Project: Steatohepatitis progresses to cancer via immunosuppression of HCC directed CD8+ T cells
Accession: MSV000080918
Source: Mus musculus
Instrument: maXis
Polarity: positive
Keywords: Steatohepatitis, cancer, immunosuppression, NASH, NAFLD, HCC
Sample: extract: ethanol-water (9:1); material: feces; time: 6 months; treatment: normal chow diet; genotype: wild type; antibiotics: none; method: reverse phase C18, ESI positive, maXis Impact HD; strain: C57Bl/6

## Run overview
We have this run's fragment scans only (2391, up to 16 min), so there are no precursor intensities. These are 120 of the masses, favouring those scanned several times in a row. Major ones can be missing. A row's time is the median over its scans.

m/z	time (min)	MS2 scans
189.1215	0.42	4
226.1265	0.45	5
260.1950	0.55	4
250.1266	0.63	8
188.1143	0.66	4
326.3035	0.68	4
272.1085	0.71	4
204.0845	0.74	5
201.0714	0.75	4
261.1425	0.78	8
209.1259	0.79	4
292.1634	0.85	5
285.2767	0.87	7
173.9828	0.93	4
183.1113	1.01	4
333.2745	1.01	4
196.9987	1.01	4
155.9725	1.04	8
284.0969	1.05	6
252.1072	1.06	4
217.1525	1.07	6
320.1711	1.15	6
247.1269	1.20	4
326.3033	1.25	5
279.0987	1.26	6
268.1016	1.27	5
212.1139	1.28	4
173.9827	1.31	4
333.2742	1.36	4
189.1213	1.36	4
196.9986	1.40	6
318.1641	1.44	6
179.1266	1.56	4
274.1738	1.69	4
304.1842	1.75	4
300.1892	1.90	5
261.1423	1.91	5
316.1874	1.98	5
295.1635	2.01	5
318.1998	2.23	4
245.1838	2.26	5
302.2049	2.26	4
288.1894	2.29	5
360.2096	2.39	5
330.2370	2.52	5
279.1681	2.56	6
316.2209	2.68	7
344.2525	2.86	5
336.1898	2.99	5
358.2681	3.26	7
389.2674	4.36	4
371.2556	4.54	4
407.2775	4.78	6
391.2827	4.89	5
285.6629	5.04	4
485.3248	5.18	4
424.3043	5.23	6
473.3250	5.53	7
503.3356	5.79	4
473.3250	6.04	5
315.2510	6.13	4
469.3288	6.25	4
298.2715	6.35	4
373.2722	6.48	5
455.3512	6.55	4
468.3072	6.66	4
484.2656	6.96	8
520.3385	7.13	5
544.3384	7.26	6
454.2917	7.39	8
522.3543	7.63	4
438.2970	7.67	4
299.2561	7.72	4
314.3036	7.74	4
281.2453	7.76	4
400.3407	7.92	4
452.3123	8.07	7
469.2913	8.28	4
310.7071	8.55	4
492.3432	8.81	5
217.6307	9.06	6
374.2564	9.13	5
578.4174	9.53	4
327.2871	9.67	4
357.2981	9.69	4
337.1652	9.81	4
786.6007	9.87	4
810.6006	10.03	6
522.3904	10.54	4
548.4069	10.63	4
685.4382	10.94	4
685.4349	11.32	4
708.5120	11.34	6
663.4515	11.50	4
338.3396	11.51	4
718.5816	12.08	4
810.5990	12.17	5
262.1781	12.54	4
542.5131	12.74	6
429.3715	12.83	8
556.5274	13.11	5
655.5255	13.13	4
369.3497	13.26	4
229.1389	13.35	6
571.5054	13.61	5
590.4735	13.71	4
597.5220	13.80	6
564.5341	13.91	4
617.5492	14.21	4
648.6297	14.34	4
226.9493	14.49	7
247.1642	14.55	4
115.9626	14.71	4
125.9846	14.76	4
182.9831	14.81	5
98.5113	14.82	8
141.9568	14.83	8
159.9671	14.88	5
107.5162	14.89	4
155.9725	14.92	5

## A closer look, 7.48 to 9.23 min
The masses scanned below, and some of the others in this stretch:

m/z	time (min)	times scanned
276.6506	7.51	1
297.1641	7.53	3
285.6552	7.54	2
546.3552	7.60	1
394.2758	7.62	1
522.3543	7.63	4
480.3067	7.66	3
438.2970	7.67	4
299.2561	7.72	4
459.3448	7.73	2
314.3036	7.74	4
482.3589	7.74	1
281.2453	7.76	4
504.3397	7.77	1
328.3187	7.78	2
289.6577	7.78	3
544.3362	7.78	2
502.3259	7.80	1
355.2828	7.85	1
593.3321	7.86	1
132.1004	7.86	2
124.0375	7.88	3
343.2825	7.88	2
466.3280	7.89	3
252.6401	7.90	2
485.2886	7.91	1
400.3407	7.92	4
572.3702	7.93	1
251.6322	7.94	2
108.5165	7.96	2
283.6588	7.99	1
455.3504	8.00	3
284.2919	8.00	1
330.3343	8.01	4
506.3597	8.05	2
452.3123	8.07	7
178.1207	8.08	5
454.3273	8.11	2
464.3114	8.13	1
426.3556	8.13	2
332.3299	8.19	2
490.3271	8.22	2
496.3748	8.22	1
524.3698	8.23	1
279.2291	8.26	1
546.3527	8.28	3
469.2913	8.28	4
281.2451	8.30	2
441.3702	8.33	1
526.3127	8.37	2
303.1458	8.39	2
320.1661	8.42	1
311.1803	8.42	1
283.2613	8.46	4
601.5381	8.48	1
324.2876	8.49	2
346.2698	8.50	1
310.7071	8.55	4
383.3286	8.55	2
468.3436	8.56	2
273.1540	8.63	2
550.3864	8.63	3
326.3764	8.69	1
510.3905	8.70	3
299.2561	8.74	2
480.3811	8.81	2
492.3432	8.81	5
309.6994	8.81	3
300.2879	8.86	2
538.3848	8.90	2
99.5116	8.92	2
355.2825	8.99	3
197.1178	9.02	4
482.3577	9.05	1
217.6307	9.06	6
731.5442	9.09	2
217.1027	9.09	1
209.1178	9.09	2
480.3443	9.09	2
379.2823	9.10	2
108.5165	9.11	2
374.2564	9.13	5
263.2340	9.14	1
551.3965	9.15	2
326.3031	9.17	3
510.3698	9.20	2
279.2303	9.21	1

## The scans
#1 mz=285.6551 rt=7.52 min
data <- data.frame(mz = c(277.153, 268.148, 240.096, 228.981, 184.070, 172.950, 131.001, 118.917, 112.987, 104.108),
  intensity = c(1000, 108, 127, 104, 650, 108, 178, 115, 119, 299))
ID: Not annotated.

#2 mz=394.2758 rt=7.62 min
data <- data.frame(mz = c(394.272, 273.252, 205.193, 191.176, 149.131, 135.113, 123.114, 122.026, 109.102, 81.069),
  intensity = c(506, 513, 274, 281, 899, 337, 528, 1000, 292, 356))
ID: Ion C23H40NO2S+, likely [M+H]+ of C23H39NO2S; structure open.
Possible structures for C23H39NO2S [M+H]+ (probability): S-geranylgeranyl-cysteine, CC(C)=CCCC(C)=CCCC(C)=CCCC(C)=CCSCC(N)C(=O)O (0.45); CC(C)=CCCC(C)=CCC(C=C(C)CCC=C(C)C)SCC(N)C(=O)O (0.06); CC(C)=CCCC(C)=CCCC(C)=CCCC(C)=CCNC(CS)C(=O)O (0.06); other (0.43)
Annotated peaks: 81.069 C6H9+; 109.102 C8H13+; 122.026 C3H8NO2S+; 123.114 C9H15+; 149.131 C11H17+; 191.176 C14H23+; 205.193 C15H25+; 394.272 precursor

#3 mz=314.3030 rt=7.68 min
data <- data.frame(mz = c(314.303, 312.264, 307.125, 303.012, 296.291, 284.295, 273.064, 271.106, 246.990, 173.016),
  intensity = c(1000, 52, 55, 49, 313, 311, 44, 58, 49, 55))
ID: The ion is C19H40NO2+.
Annotated peaks: 284.295 C18H38NO+ (CH2O lost); 296.291 C19H38NO+ (H2O lost); 314.303 precursor

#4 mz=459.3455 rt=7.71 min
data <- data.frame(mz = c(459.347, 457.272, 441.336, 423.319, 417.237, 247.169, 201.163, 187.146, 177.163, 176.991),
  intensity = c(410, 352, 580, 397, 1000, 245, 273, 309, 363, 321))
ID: Ion C29H47O4+, likely [M+H]+ of C29H46O4; structure open.
Annotated peaks: 177.163 C13H21+; 187.146 C14H19+; 201.163 C15H21+; 247.169 C16H23O2+; 423.319 C29H43O2+ (2 H2O lost); 441.336 C29H45O3+ (H2O lost); 459.347 precursor

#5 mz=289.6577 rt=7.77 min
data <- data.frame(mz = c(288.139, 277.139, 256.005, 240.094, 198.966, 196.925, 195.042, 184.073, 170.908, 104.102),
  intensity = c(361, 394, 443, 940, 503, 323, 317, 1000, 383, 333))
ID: No confident match or formula.

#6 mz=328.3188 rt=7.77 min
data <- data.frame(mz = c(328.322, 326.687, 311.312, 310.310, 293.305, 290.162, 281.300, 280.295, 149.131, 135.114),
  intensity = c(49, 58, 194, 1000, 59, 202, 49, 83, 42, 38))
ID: Ion C20H42NO2+, likely [M+H]+ of C20H41NO2; structure open.
Possible structures for C20H41NO2 [M+H]+ (probability): N,N-Dimethylsphingosine, CCCCCCCCCCCCCC=CC(O)C(CO)N(C)C (0.07); 2-(methylamino)nonadec-4-ene-1,3-diol, CCCCCCCCCCCCCCC=CC(O)C(CO)NC (0.04); other (0.89)
Annotated peaks: 149.131 C11H17+; 280.295 C19H38N+ (CH4O2 lost); 310.310 C20H40NO+ (H2O lost); 328.322 precursor

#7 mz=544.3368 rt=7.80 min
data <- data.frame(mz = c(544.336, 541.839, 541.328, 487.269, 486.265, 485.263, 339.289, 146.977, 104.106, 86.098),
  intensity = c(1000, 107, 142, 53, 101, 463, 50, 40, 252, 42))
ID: A weak lead: LPC 18:1, C26H52NO7P, [M+Na]+.
Annotated peaks: 104.106 C5H14NO+; 339.289 C21H39O3+; 485.263 C23H43NaO7P+ (C3H9N lost); 544.336 precursor

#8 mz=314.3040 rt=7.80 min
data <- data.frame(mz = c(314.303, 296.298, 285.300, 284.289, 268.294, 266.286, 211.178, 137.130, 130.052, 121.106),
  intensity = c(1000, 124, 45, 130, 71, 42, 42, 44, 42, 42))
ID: Best ion formula, uncertain: C19H40NO2+.

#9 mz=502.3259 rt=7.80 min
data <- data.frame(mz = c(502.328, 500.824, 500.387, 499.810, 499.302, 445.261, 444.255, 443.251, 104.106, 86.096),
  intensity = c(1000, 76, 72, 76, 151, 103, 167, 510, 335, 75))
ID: A weak lead: LPC O-16:1, C24H50NO6P, [M+Na]+.
Annotated peaks: 86.096 C5H12N+; 104.106 C5H14NO+; 443.251 C21H41NaO6P+ (C3H9N lost); 445.261 C21H43NaO6P+ (C3H7N lost); 502.328 precursor

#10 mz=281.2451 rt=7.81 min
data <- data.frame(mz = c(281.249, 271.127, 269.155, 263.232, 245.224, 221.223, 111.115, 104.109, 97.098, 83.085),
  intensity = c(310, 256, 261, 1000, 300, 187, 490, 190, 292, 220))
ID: The ion is C18H33O2+. This scan alone may not settle the call.
Annotated peaks: 83.085 C6H11+; 111.115 C8H15+; 221.223 C16H29+ (C2H4O2 lost); 245.224 C18H29+ (2 H2O lost); 263.232 C18H31O+ (H2O lost)

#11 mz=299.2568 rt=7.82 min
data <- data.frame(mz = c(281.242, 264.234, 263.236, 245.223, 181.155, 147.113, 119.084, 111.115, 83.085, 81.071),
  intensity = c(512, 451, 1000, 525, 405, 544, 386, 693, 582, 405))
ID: The ion is C18H35O3+.
Annotated peaks: 81.071 C6H9+; 83.085 C6H11+; 111.115 C8H15+; 119.084 C9H11+; 181.155 C12H21O+; 245.223 C18H29+ (3 H2O lost); 263.236 C18H31O+ (2 H2O lost); 281.242 C18H33O2+ (H2O lost)

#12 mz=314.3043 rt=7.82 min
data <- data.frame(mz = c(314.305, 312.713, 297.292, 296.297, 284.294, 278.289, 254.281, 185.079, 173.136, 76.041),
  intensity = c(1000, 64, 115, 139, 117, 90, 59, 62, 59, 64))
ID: Best ion formula, uncertain: C19H40NO2+.

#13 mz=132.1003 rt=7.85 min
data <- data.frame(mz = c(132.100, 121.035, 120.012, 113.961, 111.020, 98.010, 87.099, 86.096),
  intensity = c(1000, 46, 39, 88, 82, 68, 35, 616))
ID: Tentatively Leucine, CC(C)CC(N)C(=O)O or a related isomer (C6H13NO2, [M+H]+). This scan alone may not settle the call.
Annotated peaks: 86.096 C5H12N+ (CH2O2 lost); 132.100 precursor

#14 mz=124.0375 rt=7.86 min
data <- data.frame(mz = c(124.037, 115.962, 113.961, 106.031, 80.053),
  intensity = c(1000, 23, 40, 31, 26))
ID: The ion is C6H6NO2+. This scan alone may not settle the call.

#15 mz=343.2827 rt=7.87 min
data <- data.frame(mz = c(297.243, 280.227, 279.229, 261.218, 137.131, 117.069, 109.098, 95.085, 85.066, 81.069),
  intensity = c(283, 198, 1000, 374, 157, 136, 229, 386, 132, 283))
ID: Best ion formula, uncertain: C20H39O4+.
Annotated peaks: 81.069 C6H9+; 95.085 C7H11+; 117.069 C9H9+; 137.131 C10H17+; 261.218 C18H29O+; 279.229 C18H31O2+; 297.243 C18H33O3+ (C2H6O lost)

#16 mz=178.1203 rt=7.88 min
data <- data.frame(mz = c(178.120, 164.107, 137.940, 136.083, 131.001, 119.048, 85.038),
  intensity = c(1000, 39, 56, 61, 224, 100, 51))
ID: Best ion formula, uncertain: C11H16NO+. This scan alone may not settle the call.

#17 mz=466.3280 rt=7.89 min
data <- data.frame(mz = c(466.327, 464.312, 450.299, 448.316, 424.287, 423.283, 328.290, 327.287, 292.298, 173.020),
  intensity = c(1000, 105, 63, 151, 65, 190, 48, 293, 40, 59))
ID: Probably LPE O-18:1, C23H48NO6P, as [M+H]+.
Annotated peaks: 173.020 C3H10O6P+; 292.298 C20H38N+; 327.287 C20H39O3+; 423.283 C21H44O6P+ (C2H5N lost); 448.316 C23H47NO5P+ (H2O lost); 450.299 C22H45NO6P+ (CH4 lost); 466.327 precursor

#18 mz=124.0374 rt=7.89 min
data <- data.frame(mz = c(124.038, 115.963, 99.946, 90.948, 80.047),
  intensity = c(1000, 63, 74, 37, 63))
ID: The ion is C6H6NO2+. This scan alone may not settle the call.

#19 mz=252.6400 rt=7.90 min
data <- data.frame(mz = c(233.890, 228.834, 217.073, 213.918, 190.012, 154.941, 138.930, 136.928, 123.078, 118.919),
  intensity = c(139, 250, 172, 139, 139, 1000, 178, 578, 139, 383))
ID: Likely inorganic or metal-containing ion. This scan alone may not settle the call.

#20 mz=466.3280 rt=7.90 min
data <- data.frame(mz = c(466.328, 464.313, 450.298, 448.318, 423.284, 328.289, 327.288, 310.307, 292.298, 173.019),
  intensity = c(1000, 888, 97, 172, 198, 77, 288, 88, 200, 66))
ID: The ion is C23H49NO6P+.
Annotated peaks: 173.019 C3H10O6P+; 292.298 C20H38N+; 310.307 C20H40NO+; 327.288 C20H39O3+; 423.284 C21H44O6P+ (C2H5N lost); 448.318 C23H47NO5P+ (H2O lost); 450.298 C22H45NO6P+ (CH4 lost); 466.328 precursor

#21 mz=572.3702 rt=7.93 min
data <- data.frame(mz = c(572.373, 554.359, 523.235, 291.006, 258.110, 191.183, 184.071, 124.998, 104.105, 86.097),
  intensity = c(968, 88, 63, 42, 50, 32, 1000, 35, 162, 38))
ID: Lipid: LPC 22:4 (C30H54NO7P, [M+H]+).
Annotated peaks: 104.105 C5H14NO+; 184.071 C5H15NO4P+; 554.359 C30H53NO6P+ (H2O lost); 572.373 precursor

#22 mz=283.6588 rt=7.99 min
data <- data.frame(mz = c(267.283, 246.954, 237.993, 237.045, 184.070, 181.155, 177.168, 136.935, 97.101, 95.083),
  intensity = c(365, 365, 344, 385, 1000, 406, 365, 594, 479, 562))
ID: Unassigned.

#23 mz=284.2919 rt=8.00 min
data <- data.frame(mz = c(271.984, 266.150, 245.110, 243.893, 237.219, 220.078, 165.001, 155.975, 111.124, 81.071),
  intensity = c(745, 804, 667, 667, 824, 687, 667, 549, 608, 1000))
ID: Best ion formula, uncertain: C18H38NO+. This scan alone may not settle the call.

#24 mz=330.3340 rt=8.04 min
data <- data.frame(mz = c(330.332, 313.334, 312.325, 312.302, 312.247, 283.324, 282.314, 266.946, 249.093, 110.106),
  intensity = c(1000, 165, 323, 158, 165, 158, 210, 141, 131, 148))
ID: Best ion formula, uncertain: C20H44NO2+.

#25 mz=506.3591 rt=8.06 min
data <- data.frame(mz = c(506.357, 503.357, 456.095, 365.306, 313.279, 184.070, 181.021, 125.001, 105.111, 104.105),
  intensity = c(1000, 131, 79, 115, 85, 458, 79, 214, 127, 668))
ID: The ion is C26H53NO6P+. Class: Glycerophospholipids.
Annotated peaks: 104.105 C5H14NO+; 184.070 C5H15NO4P+; 365.306 C23H41O3+; 506.357 precursor

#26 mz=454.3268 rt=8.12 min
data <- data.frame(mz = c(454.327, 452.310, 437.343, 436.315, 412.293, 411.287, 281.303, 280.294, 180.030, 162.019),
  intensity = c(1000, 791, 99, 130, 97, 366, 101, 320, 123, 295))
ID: Neutral losses: H2O to 436.315.

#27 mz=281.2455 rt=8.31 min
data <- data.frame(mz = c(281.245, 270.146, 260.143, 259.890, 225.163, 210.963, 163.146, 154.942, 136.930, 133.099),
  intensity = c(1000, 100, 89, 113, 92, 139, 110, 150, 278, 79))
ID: Best ion formula, uncertain: C18H33O2+. This scan alone may not settle the call.

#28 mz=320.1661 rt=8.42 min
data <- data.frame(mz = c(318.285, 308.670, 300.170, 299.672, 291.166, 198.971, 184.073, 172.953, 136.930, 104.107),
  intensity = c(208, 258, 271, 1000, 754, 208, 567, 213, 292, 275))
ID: By mass alone: 104.107 C5H14NO+.

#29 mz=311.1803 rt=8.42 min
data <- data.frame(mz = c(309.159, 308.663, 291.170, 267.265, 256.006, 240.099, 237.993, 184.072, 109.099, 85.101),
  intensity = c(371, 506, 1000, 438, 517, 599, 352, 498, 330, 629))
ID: By mass alone: 85.101 C6H13+.

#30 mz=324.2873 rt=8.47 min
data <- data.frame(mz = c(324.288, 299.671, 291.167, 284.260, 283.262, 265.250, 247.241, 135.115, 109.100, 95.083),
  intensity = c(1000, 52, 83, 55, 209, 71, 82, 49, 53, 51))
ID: The ion is C20H38NO2+.
Annotated peaks: 95.083 C7H11+; 109.100 C8H13+; 135.115 C10H15+; 247.241 C18H31+ (C2H7NO2 lost); 265.250 C18H33O+ (C2H5NO lost); 283.262 C18H35O2+ (C2H3N lost); 324.288 precursor

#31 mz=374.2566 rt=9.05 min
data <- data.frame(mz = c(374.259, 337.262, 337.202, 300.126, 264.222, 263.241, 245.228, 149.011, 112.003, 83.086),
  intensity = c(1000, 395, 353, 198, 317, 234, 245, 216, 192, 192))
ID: By mass alone: 112.003 C4H2NO3+, 83.086 C6H11+.

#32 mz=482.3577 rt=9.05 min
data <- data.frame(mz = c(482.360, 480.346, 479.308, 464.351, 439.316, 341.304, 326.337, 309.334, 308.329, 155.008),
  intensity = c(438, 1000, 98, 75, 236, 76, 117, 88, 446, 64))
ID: Formula candidates: C24H53NO6P+ 0.70. Top candidate: [M+H]+ of C24H52NO6P. Assuming C24H53NO6P+: assigned ions: 464.351 C24H51NO5P+, 439.316 C22H48O6P+, 341.304 C21H41O3+, 326.337 C21H44NO+, 308.329 C21H42N+, 155.008 C3H8O5P+.

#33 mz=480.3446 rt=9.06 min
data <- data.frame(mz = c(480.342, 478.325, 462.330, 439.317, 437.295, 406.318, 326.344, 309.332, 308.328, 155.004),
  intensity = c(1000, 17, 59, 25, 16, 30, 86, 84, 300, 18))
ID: Ion C24H51NO6P+, likely [M+H]+ of C24H50NO6P; structure open.
Possible structures (probability): CCCCCCCCCCCCCCC=CC(C[N+](C)(C)C)OP(=O)(O)OCC(O)CO as [M+H]+ (0.05); CCCCCCCCC=CCCCCCCCCCNCCOP(=O)(O)OCC(O)CO as [M+H]+ (in silico) (0.05); other (0.90)
Annotated peaks: 308.328 C21H42N+; 437.295 C22H46O6P+ (C2H5N lost); 439.317 C22H48O6P+ (C2H3N lost); 462.330 C24H49NO5P+ (H2O lost); 480.342 precursor

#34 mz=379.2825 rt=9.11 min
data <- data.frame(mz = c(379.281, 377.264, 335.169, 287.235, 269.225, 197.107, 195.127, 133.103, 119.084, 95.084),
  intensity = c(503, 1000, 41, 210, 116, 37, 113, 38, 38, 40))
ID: Best ion formula, uncertain: C23H39O4+. Much of the strong signal is not assigned to this ion.

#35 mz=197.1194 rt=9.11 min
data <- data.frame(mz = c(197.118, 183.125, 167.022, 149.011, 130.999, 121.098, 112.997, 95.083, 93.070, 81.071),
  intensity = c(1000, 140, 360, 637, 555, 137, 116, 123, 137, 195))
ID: Not annotated.

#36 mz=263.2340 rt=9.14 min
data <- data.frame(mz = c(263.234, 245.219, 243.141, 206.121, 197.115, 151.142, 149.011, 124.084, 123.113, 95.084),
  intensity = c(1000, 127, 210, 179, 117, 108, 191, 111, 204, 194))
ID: Best ion formula, uncertain: C18H31O+. May be an in-source fragment.

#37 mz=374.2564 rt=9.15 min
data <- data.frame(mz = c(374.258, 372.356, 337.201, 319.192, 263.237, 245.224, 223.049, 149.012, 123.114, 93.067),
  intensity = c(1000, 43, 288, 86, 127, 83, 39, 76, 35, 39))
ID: No annotation.

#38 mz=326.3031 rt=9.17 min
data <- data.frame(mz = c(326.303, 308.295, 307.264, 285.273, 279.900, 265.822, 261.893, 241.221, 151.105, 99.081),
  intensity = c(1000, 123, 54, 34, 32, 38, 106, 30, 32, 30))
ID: The ion is C20H40NO2+.

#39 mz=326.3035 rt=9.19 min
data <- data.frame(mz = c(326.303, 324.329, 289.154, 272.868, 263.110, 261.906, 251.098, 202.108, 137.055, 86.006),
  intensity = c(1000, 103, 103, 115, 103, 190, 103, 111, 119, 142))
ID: Best ion formula, uncertain: C20H40NO2+.

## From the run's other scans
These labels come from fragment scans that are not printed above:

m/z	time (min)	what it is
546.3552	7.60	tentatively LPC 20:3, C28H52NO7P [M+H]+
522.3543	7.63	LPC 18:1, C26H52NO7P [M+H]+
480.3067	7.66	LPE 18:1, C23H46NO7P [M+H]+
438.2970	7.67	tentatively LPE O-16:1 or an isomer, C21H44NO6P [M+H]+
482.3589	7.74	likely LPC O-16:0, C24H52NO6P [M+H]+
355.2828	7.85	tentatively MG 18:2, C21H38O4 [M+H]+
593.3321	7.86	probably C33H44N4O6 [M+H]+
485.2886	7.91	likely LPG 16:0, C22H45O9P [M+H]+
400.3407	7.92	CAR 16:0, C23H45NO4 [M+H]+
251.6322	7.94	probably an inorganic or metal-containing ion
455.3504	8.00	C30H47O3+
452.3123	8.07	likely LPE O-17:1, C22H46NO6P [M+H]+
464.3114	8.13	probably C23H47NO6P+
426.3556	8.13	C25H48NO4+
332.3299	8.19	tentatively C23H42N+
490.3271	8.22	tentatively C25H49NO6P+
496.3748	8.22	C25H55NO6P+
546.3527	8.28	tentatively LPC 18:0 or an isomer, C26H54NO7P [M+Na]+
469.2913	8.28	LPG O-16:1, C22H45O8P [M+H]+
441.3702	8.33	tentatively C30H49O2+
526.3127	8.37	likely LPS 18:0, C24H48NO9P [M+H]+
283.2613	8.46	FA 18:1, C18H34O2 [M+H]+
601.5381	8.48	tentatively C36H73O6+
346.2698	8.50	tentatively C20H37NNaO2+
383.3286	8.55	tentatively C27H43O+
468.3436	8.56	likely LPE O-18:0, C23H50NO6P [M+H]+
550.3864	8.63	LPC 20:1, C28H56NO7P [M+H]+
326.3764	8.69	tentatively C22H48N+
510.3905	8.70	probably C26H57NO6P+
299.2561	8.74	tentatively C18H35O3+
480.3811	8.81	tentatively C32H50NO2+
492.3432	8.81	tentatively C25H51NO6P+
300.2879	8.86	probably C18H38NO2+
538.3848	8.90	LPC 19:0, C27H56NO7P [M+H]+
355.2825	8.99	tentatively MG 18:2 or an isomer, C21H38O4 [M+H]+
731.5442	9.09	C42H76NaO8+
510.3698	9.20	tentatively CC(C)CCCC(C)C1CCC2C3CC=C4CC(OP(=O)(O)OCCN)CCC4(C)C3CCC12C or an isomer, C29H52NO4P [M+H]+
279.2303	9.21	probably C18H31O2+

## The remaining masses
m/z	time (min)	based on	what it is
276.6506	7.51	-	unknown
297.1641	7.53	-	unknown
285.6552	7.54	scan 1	unknown
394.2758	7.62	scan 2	probably C23H39NO2S [M+H]+
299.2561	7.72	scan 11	C18H35O3+
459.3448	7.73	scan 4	probably C29H46O4 [M+H]+
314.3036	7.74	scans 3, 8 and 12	C19H40NO2+
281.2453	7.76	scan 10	probably C18H33O2+
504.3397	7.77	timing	probably [M+Na]+ of the molecule that gives 482.3589 (likely LPC O-16:0)
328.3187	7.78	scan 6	probably C20H41NO2 [M+H]+
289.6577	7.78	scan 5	unknown
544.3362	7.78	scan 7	tentatively LPC 18:1, C26H52NO7P [M+Na]+
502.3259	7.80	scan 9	tentatively LPC O-16:1, C24H50NO6P [M+Na]+
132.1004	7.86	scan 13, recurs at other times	tentatively Leucine or an isomer, C6H13NO2 [M+H]+ (perhaps background, or a peak's tail)
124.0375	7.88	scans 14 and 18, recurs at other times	probably C6H6NO2+ (perhaps background, or a peak's tail)
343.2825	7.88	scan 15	tentatively C20H39O4+
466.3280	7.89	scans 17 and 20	likely LPE O-18:1, C23H48NO6P [M+H]+
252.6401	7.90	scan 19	probably an inorganic or metal-containing ion
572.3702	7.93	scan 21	LPC 22:4, C30H54NO7P [M+H]+
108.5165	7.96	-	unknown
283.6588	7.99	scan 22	unknown
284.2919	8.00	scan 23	tentatively C18H38NO+
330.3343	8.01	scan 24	tentatively C20H44NO2+
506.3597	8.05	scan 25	C26H53NO6P+
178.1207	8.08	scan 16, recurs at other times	tentatively C11H16NO+ (perhaps background, or a peak's tail)
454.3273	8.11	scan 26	unknown
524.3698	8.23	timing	probably [M+H]+ of the molecule that gives 546.3527 (tentatively LPC 18:0 or an isomer)
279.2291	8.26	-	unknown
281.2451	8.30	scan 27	tentatively C18H33O2+
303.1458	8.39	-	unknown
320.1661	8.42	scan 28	unknown
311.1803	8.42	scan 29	unknown
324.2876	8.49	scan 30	C20H38NO2+
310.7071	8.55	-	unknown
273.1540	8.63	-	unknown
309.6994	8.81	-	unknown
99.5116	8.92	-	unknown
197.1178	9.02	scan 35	unknown
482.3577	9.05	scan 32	unknown
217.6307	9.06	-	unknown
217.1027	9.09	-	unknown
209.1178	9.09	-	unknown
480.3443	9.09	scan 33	probably C24H50NO6P [M+H]+
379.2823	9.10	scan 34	tentatively C23H39O4+ (the spectrum may be mixed)
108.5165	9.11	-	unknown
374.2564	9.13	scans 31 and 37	unknown
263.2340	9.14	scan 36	tentatively C18H31O+
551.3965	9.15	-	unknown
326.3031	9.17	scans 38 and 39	probably C20H40NO2+

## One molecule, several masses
- At 7.74 min, 2 masses probably come from one molecule, likely LPC O-16:0 (C24H52NO6P): 482.3589 [M+H]+ and 504.3397 [M+Na]+.
- At 8.28 min, 2 masses probably come from one molecule, tentatively LPC 18:0 or an isomer (C26H54NO7P): 546.3527 [M+Na]+ and 524.3698 [M+H]+.